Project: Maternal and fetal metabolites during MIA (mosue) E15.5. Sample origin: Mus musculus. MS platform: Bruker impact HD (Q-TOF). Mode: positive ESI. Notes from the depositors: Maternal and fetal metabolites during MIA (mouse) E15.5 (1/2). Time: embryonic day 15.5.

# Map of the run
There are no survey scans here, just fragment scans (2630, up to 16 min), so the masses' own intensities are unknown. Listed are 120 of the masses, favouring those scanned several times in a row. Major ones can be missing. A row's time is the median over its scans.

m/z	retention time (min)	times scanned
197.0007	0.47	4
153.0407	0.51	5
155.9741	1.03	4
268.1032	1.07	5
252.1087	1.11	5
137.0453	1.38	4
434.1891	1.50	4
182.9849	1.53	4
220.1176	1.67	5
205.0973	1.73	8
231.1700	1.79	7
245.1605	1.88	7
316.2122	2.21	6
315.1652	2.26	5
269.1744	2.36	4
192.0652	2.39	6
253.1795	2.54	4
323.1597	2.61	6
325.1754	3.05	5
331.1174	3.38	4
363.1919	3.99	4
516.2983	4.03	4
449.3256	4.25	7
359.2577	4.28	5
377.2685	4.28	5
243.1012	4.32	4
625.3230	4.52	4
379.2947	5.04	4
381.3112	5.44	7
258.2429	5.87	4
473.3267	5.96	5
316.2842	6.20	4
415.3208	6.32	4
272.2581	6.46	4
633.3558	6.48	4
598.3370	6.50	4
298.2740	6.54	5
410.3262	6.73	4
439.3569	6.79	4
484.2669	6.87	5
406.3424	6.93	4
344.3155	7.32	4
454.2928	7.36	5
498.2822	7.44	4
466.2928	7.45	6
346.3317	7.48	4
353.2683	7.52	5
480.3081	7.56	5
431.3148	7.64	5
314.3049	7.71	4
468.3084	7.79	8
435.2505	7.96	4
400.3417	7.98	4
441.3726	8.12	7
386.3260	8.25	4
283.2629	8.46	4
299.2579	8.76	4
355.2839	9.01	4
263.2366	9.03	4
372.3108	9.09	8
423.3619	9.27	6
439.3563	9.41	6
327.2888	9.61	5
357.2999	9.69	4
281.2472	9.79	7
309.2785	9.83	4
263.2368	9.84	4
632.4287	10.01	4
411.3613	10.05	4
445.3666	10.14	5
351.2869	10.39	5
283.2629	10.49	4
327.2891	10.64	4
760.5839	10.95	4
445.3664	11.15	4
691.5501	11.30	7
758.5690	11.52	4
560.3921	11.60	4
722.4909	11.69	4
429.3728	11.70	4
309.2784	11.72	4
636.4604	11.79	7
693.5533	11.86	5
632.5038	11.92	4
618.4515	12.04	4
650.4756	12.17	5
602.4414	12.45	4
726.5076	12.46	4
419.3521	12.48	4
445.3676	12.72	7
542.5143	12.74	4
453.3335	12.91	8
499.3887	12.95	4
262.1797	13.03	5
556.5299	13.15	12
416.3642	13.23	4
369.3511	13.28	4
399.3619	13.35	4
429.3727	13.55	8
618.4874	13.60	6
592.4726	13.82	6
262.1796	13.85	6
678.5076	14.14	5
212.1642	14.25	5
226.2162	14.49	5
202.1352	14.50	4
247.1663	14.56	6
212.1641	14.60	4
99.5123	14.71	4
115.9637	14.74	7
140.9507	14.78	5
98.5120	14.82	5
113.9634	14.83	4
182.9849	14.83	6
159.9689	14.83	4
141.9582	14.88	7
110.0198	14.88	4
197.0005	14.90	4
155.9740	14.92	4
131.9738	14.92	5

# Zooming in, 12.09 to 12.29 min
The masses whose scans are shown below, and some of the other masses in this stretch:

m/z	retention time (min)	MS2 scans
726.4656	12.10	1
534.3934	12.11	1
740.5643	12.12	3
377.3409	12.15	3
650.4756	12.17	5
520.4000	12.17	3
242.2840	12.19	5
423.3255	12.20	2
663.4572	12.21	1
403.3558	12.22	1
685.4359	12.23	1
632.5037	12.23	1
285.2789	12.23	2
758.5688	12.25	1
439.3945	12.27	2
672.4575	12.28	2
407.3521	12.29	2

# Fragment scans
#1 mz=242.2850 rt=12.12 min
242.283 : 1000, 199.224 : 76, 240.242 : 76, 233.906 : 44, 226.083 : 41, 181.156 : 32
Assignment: Ion formula probably C16H36N+. This scan alone may not settle the call.

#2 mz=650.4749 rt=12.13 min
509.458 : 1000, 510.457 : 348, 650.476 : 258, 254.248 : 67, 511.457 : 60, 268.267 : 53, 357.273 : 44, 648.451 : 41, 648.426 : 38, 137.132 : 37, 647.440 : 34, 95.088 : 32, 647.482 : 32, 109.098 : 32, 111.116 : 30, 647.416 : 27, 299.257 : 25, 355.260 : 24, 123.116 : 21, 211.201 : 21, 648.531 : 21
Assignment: Level 3: PE 29:0 | C34H68NO8P | [M+H]+. Only the total of carbons and double bonds is known.
Peak assignments: m/z 254.248 C16H32NO+; m/z 650.476 C34H69NO8P+ (precursor)

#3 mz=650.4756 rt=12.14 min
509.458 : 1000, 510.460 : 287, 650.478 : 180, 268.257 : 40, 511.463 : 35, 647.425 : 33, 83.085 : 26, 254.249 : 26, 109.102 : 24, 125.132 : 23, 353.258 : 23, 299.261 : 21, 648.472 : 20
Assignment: Level 3: PE 29:0 | C34H68NO8P | [M+H]+. Only the total of carbons and double bonds is known.

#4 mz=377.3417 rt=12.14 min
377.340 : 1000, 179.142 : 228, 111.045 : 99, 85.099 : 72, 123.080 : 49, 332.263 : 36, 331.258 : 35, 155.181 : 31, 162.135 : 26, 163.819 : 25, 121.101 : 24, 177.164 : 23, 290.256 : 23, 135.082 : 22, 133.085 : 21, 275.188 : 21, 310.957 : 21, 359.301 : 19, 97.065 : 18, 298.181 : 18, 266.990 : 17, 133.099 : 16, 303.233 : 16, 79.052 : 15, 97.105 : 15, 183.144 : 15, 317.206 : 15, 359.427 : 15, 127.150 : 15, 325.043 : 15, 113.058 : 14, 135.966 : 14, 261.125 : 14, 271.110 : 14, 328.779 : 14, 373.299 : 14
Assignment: Ion formula probably C25H45O2+. (p = 0.51).
Possible structures for C25H44O2 [M+H]+ (probability): 0.19 4-nonadecoxyphenol, CCCCCCCCCCCCCCCCCCCOc1ccc(O)cc1; 0.81 none of these
Peak assignments: m/z 97.065 C6H9O+; m/z 121.101 C9H13+; m/z 123.080 C8H11O+; m/z 177.164 C13H21+; m/z 179.142 C12H19O+; m/z 377.340 C25H45O2+ (precursor)

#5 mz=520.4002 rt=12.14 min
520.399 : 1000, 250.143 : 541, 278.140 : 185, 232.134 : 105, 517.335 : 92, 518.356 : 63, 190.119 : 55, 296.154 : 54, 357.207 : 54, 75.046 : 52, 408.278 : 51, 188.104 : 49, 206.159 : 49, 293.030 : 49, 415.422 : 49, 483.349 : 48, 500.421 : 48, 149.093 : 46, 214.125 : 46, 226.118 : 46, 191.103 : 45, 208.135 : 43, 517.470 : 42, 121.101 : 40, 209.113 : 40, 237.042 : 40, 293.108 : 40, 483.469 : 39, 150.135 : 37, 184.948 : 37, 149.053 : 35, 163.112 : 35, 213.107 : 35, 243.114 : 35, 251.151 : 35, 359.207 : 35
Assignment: By mass alone: 163.112 C11H15O+, 121.101 C9H13+.

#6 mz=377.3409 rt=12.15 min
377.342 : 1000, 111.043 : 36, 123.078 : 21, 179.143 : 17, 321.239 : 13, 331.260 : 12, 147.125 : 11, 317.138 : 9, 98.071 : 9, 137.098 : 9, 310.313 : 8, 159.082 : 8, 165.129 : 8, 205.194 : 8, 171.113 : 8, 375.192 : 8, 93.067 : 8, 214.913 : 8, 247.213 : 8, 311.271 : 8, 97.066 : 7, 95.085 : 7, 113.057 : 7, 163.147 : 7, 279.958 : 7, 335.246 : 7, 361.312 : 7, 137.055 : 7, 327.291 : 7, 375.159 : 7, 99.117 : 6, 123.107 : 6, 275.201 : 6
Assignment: Ion formula probably C25H45O2+.

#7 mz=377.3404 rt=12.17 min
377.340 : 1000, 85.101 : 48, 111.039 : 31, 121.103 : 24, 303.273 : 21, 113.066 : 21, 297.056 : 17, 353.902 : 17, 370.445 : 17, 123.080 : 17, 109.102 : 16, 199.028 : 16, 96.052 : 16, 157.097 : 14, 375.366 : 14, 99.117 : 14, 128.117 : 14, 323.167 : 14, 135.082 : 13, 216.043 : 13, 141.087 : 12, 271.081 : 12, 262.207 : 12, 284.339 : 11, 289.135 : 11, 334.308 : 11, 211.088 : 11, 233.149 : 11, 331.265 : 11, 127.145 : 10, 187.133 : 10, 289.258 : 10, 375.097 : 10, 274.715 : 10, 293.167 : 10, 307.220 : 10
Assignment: Ion formula probably C25H45O2+. This scan alone may not settle the call.

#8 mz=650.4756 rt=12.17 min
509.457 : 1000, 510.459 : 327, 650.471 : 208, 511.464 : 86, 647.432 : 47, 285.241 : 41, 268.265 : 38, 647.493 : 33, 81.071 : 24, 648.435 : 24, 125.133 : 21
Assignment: Fragments are those of a phosphatidylethanolamine. Mass fits PE 29:0, C34H68NO8P, as [M+H]+. Sum composition; the individual chains are not resolved.
Peak assignments: m/z 509.457 C32H61O4+; m/z 650.471 C34H69NO8P+ (precursor)

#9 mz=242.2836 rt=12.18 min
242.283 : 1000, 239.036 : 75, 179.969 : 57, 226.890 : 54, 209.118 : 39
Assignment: Ion formula probably C16H36N+.

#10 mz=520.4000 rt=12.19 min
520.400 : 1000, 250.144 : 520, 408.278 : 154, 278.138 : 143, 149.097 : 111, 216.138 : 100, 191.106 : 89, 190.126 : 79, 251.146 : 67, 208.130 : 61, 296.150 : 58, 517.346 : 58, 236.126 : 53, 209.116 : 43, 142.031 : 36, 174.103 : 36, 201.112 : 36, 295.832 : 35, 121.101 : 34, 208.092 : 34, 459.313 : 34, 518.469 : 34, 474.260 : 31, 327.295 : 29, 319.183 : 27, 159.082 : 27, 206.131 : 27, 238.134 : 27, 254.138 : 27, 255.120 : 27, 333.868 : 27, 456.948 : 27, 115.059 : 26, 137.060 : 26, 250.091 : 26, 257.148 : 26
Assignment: By mass alone: 121.101 C9H13+. Candidate ion formulas, none certain: C31H54NO5+ 0.45.

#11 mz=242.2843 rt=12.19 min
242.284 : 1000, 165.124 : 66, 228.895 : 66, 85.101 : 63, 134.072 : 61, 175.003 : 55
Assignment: The ion is C16H36N+.

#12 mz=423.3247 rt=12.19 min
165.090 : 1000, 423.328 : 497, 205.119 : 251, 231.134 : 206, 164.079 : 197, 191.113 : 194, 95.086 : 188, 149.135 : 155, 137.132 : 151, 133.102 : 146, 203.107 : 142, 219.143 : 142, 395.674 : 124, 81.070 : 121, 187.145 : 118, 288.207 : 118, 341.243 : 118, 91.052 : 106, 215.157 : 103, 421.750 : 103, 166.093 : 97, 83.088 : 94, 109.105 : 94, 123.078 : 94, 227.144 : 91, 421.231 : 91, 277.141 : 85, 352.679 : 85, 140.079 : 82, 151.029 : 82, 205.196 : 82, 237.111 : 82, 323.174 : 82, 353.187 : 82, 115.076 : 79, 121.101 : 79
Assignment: Ion formula probably C29H43O2+.

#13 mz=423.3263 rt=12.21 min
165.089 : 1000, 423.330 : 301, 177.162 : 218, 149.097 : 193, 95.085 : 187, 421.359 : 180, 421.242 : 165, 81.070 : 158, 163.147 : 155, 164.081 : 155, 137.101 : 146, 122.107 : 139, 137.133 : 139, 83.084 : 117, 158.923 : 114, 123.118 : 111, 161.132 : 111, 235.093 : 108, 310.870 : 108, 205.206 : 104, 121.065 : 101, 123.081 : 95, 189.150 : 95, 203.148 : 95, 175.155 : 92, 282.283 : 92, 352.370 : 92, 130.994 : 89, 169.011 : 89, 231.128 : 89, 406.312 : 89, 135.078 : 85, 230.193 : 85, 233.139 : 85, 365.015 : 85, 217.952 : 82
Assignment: By mass alone: 161.132 C12H17+, 121.065 C8H9O+, 95.085 C7H11+.

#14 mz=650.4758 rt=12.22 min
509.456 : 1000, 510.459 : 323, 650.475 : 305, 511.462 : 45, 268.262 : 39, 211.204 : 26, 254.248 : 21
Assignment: Fragments are those of a phosphatidylethanolamine. Mass fits PE 29:0, C34H68NO8P, as [M+H]+. Sum composition; the individual chains are not resolved.
Peak assignments: m/z 509.456 C32H61O4+; m/z 650.475 C34H69NO8P+ (precursor)

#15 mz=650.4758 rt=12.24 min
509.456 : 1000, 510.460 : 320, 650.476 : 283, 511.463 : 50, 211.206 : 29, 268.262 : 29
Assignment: [M+H]+ of PE 29:0, C34H68NO8P (rule-based lipid annotation).
Peak assignments: m/z 509.456 C32H61O4+; m/z 650.476 C34H69NO8P+ (precursor)

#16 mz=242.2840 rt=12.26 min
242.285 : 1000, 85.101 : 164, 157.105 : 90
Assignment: Ion formula probably C16H36N+. (p = 0.84). Class: Organonitrogen compounds. This scan alone may not settle the call.
Peak assignments: m/z 85.101 C6H13+; m/z 242.285 C16H36N+ (precursor)

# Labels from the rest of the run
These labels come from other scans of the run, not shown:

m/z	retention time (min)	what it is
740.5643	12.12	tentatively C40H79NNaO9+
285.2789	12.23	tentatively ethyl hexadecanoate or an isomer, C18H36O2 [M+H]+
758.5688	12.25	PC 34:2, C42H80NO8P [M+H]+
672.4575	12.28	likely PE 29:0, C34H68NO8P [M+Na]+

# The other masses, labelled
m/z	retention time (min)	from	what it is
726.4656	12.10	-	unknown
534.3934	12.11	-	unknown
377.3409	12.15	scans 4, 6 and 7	tentatively C25H45O2+
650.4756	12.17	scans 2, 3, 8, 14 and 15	PE 29:0, C34H68NO8P [M+H]+
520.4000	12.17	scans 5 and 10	unknown
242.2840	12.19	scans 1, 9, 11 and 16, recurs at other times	tentatively C16H36N+ (perhaps background, or a peak's tail)
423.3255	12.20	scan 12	tentatively C29H43O2+
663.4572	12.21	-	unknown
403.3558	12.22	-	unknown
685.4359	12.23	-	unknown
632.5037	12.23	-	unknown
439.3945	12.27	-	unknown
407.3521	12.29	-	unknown